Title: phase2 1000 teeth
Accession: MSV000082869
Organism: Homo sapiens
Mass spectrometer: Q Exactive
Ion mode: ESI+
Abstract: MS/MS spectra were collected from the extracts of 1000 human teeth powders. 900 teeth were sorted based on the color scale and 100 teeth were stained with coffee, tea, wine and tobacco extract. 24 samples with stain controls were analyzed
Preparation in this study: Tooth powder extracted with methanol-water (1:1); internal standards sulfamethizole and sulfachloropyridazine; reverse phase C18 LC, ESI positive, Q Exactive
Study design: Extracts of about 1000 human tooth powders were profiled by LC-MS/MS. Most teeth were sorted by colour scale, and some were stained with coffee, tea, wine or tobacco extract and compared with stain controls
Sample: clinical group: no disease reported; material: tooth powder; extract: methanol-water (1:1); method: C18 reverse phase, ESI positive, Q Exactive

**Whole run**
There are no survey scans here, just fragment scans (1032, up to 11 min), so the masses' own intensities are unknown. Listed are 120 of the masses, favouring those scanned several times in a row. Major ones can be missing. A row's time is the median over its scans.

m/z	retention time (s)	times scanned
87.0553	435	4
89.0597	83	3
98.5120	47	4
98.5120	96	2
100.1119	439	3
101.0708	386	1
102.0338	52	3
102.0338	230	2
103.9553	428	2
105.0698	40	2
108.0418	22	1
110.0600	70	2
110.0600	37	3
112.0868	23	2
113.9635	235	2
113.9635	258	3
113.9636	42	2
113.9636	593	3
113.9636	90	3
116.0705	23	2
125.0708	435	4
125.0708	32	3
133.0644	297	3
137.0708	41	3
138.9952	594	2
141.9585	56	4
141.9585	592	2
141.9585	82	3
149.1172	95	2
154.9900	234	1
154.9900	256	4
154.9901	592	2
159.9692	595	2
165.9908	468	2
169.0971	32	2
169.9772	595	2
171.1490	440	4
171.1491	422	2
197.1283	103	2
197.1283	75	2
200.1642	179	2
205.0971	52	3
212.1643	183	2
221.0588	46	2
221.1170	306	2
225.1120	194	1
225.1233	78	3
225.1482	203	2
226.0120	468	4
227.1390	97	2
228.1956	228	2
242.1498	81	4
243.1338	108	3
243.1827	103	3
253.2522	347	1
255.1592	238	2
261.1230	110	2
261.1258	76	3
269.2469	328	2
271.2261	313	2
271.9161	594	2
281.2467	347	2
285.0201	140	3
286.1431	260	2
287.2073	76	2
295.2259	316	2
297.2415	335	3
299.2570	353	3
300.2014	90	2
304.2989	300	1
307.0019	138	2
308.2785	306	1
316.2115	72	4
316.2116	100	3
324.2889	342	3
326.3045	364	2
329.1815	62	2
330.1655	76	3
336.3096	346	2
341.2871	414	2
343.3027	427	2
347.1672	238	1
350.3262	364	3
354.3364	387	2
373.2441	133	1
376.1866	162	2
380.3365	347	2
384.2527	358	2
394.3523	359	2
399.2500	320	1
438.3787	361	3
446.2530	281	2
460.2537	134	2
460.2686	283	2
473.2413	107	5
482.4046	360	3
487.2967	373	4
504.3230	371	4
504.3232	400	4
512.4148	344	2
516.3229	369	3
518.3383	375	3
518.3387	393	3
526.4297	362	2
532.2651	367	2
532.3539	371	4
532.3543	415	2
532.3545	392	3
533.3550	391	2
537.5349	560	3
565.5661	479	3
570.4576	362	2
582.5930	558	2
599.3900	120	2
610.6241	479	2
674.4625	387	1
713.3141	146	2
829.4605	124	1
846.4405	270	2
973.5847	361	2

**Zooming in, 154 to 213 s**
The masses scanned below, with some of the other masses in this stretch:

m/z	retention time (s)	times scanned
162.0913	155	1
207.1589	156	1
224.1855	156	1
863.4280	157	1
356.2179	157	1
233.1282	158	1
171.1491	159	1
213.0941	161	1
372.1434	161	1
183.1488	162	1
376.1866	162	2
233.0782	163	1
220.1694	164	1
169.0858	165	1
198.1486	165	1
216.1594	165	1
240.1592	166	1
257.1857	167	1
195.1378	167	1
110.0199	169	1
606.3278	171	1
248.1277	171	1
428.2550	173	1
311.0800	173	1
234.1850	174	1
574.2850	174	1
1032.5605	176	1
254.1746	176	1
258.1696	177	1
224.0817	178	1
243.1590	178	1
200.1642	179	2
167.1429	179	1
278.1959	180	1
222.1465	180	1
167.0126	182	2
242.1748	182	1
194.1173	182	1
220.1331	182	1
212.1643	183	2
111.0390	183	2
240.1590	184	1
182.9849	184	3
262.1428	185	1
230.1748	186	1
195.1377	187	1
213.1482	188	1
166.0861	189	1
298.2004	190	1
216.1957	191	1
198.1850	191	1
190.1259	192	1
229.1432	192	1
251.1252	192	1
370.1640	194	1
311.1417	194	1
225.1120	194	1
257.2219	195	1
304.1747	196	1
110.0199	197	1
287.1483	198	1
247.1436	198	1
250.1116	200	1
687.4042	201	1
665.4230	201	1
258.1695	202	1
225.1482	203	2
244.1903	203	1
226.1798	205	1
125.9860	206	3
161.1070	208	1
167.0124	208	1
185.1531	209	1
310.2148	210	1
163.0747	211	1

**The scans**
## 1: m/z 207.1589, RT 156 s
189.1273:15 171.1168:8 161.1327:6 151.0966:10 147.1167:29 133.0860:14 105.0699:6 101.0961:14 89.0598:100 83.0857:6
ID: [M+H]+ of C10H22O4; probably Triethylene glycol monobutyl ether, CCCCOCCOCCOCCO or a near isomer.
Peaks: 151.0966 = C6H15O4+ (C4H8 lost); 133.0860 = C6H13O3+ (C4H10O lost); 105.0699 = C8H9+; 101.0961 = C6H13O+; 89.0598 = C4H9O2+; 83.0857 = C6H11+
Structure candidates for C10H22O4 [M+H]+, most likely first: Triethylene glycol monobutyl ether, CCCCOCCOCCOCCO (49%); something else (51%)

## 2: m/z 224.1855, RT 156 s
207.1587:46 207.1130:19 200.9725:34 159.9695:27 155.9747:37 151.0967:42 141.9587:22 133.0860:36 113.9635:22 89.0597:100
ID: Appears at about the same time as scan 1, and the two masses fit one molecule, C10H22O4, as [M+H]+ there and [M+NH4]+ here. C10H22O4, seen as [M+NH4]+; assigned to Triethylene glycol monobutyl ether, CCCCOCCOCCOCCO.

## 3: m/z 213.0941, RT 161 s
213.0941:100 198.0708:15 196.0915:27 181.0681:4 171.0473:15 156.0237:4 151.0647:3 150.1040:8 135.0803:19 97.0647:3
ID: Mass differences fit CH4O to 181.0681, C3H6 to 171.0473. Small ions: 135.0803 C9H11O+, 97.0647 C6H9O+. No confident formula. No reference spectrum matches.

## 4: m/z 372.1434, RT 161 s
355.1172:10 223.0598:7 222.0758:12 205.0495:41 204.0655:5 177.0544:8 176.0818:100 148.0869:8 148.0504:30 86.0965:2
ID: Composition C20H22NO6+; not identified further. This scan alone may not settle the call.

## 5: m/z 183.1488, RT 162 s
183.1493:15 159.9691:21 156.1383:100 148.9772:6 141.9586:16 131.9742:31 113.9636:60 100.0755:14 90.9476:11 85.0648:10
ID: Composition C10H19N2O+; not identified further. This scan alone may not settle the call.

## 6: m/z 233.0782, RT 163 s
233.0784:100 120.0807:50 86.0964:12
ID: Small ions: 86.0964 C5H12N+. Often a marker: 86.0964 (leucine or isoleucine immonium); isomers are possible. Formula candidates: C9H17N2OS2+, score 0.15. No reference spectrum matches.

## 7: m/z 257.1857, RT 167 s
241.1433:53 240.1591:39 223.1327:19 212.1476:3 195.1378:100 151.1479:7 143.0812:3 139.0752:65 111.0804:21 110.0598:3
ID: Ion C13H25N2O3+, likely [M+NH4]+ of C13H21NO3; structure open.
Peaks: 240.1591 = C13H22NO3+ (NH3 lost); 195.1378 = C12H19O2+ (CH6N2O lost); 151.1479 = C11H19+; 139.0752 = C8H11O2+; 111.0804 = C7H11O+

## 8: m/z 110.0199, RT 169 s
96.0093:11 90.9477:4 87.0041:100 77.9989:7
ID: Likely inorganic or metal-containing ion.

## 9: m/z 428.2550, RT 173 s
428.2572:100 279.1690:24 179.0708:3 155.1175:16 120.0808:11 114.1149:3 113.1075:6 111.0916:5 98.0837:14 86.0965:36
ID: Small ions: 120.0808 C8H10N+, 113.1075 C6H13N2+, 111.0916 C6H11N2+, 86.0965 C5H12N+. Often a marker: 120.0808 (phenylalanine immonium), 86.0965 (leucine or isoleucine immonium); isomers are possible. Formula candidates: C24H34N3O4+, score 0.10. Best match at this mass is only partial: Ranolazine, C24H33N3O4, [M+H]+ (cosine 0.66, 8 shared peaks).

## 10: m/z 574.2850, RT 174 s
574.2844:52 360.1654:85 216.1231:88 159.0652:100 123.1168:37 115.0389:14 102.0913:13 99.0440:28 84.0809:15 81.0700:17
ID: Ion formula probably C27H44NO12+.
Peaks: 574.2844 = C27H44NO12+ (precursor); 360.1654 = C16H26NO8+; 216.1231 = C10H18NO4+; 159.0652 = C7H11O4+; 123.1168 = C9H15+; 115.0389 = C5H7O3+; 102.0913 = C5H12NO+; 99.0440 = C5H7O2+; 84.0809 = C5H10N+; 81.0700 = C6H9+

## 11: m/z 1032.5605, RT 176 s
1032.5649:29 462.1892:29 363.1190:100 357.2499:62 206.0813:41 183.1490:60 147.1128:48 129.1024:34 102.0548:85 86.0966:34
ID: Small ions: 147.1128 C6H15N2O2+, 129.1024 C6H13N2O+, 102.0548 C4H8NO2+, 86.0966 C5H12N+. Often a marker: 86.0966 (leucine or isoleucine immonium); isomers are possible. No confident formula. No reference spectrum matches.

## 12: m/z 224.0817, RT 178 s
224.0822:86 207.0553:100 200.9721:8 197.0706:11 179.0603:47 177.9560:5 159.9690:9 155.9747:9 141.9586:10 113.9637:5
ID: Likely phenazine-1-carboxamide, NC(=O)c1cccc2nc3ccccc3nc12 (C13H9N3O, [M+H]+). Class: Diazanaphthalenes.
Peaks: 224.0822 = C13H10N3O+ (precursor); 207.0553 = C13H7N2O+ (NH3 lost); 197.0706 = C12H9N2O+ (HCN lost); 179.0603 = C12H7N2+ (CH3NO lost)
Structure candidates for C13H9N3O [M+H]+, most likely first: phenazine-1-carboxamide, NC(=O)c1cccc2nc3ccccc3nc12 (86%); something else (14%)

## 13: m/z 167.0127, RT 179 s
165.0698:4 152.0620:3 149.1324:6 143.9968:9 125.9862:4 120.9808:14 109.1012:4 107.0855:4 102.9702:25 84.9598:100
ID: Likely inorganic or metal-containing ion.

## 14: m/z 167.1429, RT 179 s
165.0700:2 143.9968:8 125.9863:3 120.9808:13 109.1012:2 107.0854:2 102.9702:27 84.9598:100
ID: Composition C11H19O+; not identified further. This scan alone may not settle the call. Some main peaks are unassigned, so the spectrum may be mixed.

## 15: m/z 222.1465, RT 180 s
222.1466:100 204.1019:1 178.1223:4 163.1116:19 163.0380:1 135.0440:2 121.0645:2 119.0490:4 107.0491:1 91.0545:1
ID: Ion C11H21NNaO2+, likely [M+Na]+ of C11H21NO2; structure open. Another ion of the same compound would help confirm this.
Peaks: 222.1466 = C11H21NNaO2+ (precursor); 163.1116 = C11H15O+; 121.0645 = C8H9O+

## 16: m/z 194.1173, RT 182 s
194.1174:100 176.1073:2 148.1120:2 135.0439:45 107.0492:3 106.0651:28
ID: Ion C11H16NO2+, likely [M+H]+ of C11H15NO2; structure open.
Peaks: 194.1174 = C11H16NO2+ (precursor); 135.0439 = C8H7O2+ (C3H9N lost); 107.0492 = C7H7O+ (C4H9NO lost); 106.0651 = C7H8N+ (C4H8O2 lost)
Structure candidates for C11H15NO2 [M+H]+, most likely first: 2-phenyl-2-(propylamino)acetic acid, CCCNC(C(=O)O)c1ccccc1 (16%); 2-phenyl-2-(propan-2-ylamino)acetic acid, CC(C)NC(C(=O)O)c1ccccc1 (3%); propyl 2-amino-2-phenylacetate, CCCOC(=O)C(N)c1ccccc1 (3%); something else (78%)

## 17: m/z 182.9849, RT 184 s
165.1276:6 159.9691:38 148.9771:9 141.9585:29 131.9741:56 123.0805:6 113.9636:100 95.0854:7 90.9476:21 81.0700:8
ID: Likely inorganic or metal-containing ion.

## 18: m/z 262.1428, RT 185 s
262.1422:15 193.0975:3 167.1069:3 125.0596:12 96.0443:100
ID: Ion C15H20NO3+, likely [M+H]+ of C15H19NO3; structure open.
Peaks: 262.1422 = C15H20NO3+ (precursor); 125.0596 = C7H9O2+; 96.0443 = C5H6NO+

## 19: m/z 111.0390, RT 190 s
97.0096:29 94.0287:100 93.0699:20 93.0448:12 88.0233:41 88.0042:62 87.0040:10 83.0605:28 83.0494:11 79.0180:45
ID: No confident formula. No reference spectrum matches.

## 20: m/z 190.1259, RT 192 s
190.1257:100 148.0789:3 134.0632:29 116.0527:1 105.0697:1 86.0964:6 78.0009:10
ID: Ion C9H20NOS+, likely [M+H]+ of C9H19NOS; structure open.
Peaks: 190.1257 = C9H20NOS+ (precursor); 148.0789 = C6H14NOS+ (C3H6 lost); 134.0632 = C5H12NOS+ (C4H8 lost); 86.0964 = C5H12N+; 78.0009 = CH4NOS+

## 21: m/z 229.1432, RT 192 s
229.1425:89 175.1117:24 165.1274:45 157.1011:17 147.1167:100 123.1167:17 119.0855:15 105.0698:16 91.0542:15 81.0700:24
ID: Level 3: C12H20O4 | [M+H]+ | FA 12:2;O2 or isomer. The places of the oxygens and of any double bond are not determined. Compound class: fatty acid.
Peaks: 229.1425 = C12H21O4+ (precursor); 175.1117 = C12H15O+ (3 H2O lost); 165.1274 = C11H17O+ (CH2O2 + H2O lost); 157.1011 = C12H13+; 147.1167 = C11H15+; 123.1167 = C9H15+; 119.0855 = C9H11+; 105.0698 = C8H9+; 91.0542 = C7H7+; 81.0700 = C6H9+

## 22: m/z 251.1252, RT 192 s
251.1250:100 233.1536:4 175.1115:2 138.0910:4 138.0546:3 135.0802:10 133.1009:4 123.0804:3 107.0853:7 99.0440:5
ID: Comes out with scan 21, and the two masses fit one molecule, C12H20O4, as [M+H]+ there and [M+Na]+ here. Without that clue: Small ions: 123.0804 C8H11O+, 107.0853 C8H11+, 99.0440 C5H7O2+. No confident formula. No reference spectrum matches.

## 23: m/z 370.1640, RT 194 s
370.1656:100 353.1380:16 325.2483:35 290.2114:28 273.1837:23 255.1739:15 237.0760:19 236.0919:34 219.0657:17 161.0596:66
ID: Ion formula probably C21H24NO5+.
Peaks: 370.1656 = C21H24NO5+ (precursor); 353.1380 = C21H21O5+ (NH3 lost); 255.1739 = C18H23O+; 237.0760 = C12H13O5+; 236.0919 = C12H14NO4+; 219.0657 = C12H11O4+; 161.0596 = C10H9O2+

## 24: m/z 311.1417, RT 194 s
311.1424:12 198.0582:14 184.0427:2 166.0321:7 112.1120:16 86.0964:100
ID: Formula candidates: C15H23N2O3S+, score 0.89. The first would be C15H22N2O3S as [M+H]+. If C15H23N2O3S+: fragment formulas: 198.0582 C9H12NO2S+, 166.0321 C8H8NOS+, 112.1120 C7H14N+, 86.0964 C5H12N+. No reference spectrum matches.

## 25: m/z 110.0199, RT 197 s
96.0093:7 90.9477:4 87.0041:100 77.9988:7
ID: Likely inorganic or metal-containing ion. This scan alone may not settle the call.

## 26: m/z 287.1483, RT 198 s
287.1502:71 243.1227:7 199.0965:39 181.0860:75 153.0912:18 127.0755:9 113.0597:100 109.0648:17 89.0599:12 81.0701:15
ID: Formula candidates: C14H23O6+, score 0.85. The first would be C14H22O6 as [M+H]+. If C14H23O6+: assigned ions: 243.1227 C12H19O5+, 199.0965 C10H15O4+, 181.0860 C10H13O3+, 153.0912 C9H13O2+, 127.0755 C7H11O2+, 113.0597 C6H9O2+, 109.0648 C7H9O+, 89.0599 C4H9O2+, 81.0701 C6H9+. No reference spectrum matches.

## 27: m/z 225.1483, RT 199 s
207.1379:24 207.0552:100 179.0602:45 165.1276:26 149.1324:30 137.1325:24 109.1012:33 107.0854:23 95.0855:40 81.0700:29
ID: Ion C13H21O3+, likely [M+H]+ of C13H20O3; structure open.
Peaks: 207.1379 = C13H19O2+ (H2O lost); 165.1276 = C11H17O+ (C2H4O2 lost); 149.1324 = C11H17+ (C2H4O3 lost); 137.1325 = C10H17+ (C3H4O3 lost); 109.1012 = C8H13+; 107.0854 = C8H11+; 95.0855 = C7H11+; 81.0700 = C6H9+

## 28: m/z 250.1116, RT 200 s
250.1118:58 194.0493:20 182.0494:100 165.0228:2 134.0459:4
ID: Tentatively N-(3-methylbut-2-enyl)-2-methylsulfanyl-7H-purin-6-amine, CSc1nc(NCC=C(C)C)c2[nH]cnc2n1 (C11H15N5S, [M+H]+).
Peaks: 250.1118 = C11H16N5S+ (precursor); 194.0493 = C7H8N5S+ (C4H8 lost); 182.0494 = C6H8N5S+ (C5H8 lost)
Structure candidates for C11H15N5S [M+H]+, most likely first: N-(3-methylbut-2-enyl)-2-methylsulfanyl-7H-purin-6-amine, CSc1nc(NCC=C(C)C)c2[nH]cnc2n1 (61%); something else (39%)

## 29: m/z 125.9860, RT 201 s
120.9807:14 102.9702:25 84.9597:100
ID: Reads as calcium adduct ion (CaC3H4NO2+).

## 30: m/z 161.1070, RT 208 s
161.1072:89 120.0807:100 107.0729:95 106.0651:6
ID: Composition C10H13N2+; not identified further.
Peaks: 161.1072 = C10H13N2+ (precursor); 120.0807 = C8H10N+ (C2H3N lost); 107.0729 = C7H9N+•; 106.0651 = C7H8N+ (C3H5N lost)

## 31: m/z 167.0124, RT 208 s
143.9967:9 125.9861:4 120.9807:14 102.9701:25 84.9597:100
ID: Likely inorganic or metal-containing ion.

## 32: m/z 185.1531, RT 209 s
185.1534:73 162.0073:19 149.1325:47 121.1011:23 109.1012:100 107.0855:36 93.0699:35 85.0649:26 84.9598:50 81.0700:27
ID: Ion C11H21O2+, likely [M+H]+ of C11H20O2; structure open.
Peaks: 185.1534 = C11H21O2+ (precursor); 149.1325 = C11H17+ (2 H2O lost); 121.1011 = C9H13+; 109.1012 = C8H13+ (C3H8O2 lost); 107.0855 = C8H11+; 93.0699 = C7H9+; 85.0649 = C5H9O+; 81.0700 = C6H9+

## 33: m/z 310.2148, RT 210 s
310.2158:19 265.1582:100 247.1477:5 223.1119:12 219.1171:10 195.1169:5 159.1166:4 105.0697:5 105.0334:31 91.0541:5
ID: Putatively Methadone (C21H27NO, [M+H]+): CCC(=O)C(CC(C)N(C)C)(c1ccccc1)c1ccccc1. Compound class: Benzenoids / Benzene and substituted derivatives.
Peaks: 310.2158 = C21H28NO+ (precursor); 265.1582 = C19H21O+ (C2H7N lost); 247.1477 = C19H19+; 223.1119 = C16H15O+ (*C(C(=O)CC)(c1ccccc1)c1ccccc1); 195.1169 = C15H15+; 159.1166 = C12H15+; 105.0697 = C8H9+; 105.0334 = C7H5O+; 91.0541 = C7H7+

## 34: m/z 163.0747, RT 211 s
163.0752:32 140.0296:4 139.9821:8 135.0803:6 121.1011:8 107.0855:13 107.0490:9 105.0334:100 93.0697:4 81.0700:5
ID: Composition C10H11O2+; not identified further.
Peaks: 163.0752 = C10H11O2+ (precursor); 135.0803 = C9H11O+ (CO lost); 107.0855 = C8H11+ (C2O2 lost); 107.0490 = C7H7O+ (C3H4O lost); 105.0334 = C7H5O+ (C3H6O lost); 93.0697 = C7H9+ (C3H2O2 lost); 81.0700 = C6H9+ (C4H2O2 lost)

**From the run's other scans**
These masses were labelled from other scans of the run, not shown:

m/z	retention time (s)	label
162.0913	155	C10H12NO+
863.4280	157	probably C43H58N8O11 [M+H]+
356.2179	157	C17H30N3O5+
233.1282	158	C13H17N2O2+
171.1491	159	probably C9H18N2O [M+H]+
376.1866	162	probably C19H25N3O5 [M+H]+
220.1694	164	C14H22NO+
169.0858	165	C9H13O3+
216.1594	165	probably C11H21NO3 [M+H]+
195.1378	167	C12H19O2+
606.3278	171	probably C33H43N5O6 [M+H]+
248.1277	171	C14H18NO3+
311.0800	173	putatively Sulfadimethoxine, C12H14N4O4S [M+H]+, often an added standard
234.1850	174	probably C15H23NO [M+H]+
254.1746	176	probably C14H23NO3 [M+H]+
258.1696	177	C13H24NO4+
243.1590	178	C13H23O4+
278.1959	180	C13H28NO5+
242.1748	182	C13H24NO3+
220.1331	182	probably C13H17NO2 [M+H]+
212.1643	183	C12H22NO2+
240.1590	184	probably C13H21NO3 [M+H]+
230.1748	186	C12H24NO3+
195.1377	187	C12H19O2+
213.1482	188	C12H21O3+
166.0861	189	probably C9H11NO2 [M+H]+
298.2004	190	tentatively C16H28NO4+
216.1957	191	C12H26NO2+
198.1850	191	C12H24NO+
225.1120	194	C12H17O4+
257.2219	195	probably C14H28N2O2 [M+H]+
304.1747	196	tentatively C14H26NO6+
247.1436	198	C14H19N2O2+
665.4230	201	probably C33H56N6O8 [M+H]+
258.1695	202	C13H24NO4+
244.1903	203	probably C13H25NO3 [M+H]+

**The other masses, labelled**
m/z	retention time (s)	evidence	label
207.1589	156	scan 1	likely Triethylene glycol monobutyl ether or an isomer, C10H22O4 [M+H]+, usually a lab contaminant
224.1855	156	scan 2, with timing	probably [M+NH4]+ of the molecule that gives 207.1589 (likely Triethylene glycol monobutyl ether or an isomer), usually a lab contaminant
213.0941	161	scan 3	unknown
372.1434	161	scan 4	probably C20H22NO6+
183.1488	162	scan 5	probably C10H19N2O+
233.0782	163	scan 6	unknown
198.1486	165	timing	probably [M+H-H2O]+ of the molecule that gives 216.1594 (C11H21NO3)
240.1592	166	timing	probably [M+H]+ of the molecule that gives 257.1857 (C13H21NO3)
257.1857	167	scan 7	probably C13H21NO3 [M+NH4]+
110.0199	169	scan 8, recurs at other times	probably an inorganic or metal-containing ion (perhaps background, or a peak's tail)
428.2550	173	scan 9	unknown
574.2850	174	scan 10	tentatively C27H44NO12+
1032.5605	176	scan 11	unknown
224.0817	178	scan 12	likely phenazine-1-carboxamide, C13H9N3O [M+H]+
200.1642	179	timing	probably [M+H]+ of the molecule that gives 222.1465 (C11H21NO2)
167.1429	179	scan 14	probably C11H19O+ (the spectrum may be mixed)
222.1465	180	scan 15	probably C11H21NO2 [M+Na]+
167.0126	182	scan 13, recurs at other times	probably an inorganic or metal-containing ion (perhaps background, or a peak's tail)
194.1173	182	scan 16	probably C11H15NO2 [M+H]+
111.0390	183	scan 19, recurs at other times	unknown (perhaps background, or a peak's tail)
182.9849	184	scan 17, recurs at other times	probably an inorganic or metal-containing ion (perhaps background, or a peak's tail)
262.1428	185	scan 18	probably C15H19NO3 [M+H]+
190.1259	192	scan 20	probably C9H19NOS [M+H]+
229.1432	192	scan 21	tentatively FA 12:2;O2 or an isomer, C12H20O4 [M+H]+
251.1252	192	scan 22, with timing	probably [M+Na]+ of the molecule that gives 229.1432 (tentatively FA 12:2;O2 or an isomer)
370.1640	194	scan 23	tentatively C21H24NO5+
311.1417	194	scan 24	unknown
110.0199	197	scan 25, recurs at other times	probably an inorganic or metal-containing ion (perhaps background, or a peak's tail)
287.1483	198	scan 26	unknown
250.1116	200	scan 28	tentatively N-(3-methylbut-2-enyl)-2-methylsulfanyl-7H-purin-6-amine, C11H15N5S [M+H]+
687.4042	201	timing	probably [M+Na]+ of the molecule that gives 665.4230 (C33H56N6O8)
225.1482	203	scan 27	probably C13H20O3 [M+H]+
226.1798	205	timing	probably [M+H-H2O]+ of the molecule that gives 244.1903 (C13H25NO3)
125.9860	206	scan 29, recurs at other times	probably a calcium adduct ion (perhaps background, or a peak's tail)
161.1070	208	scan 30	C10H13N2+
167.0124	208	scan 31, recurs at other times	probably an inorganic or metal-containing ion (perhaps background, or a peak's tail)
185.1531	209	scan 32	probably C11H20O2 [M+H]+
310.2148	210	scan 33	putatively Methadone, C21H27NO [M+H]+
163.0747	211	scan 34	C10H11O2+

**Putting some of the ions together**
- At 156 s, 2 masses probably come from one molecule, likely Triethylene glycol monobutyl ether or an isomer (C10H22O4), usually a lab contaminant: 207.1589 [M+H]+ and 224.1855 [M+NH4]+.
- At 165 s, 2 masses probably come from one molecule, C11H21NO3: 216.1594 [M+H]+ and 198.1486 [M+H-H2O]+.
- At 167 s, 2 masses probably come from one molecule, C13H21NO3: 257.1857 [M+NH4]+ and 240.1592 [M+H]+.
- At 180 s, 2 masses probably come from one molecule, C11H21NO2: 222.1465 [M+Na]+ and 200.1642 [M+H]+.
- At 192 s, 2 masses probably come from one molecule, tentatively FA 12:2;O2 or an isomer (C12H20O4): 229.1432 [M+H]+ and 251.1252 [M+Na]+.
- At 201 s, 2 masses probably come from one molecule, C33H56N6O8: 665.4230 [M+H]+ and 687.4042 [M+Na]+.
- At 203 s, 2 masses probably come from one molecule, C13H25NO3: 244.1903 [M+H]+ and 226.1798 [M+H-H2O]+.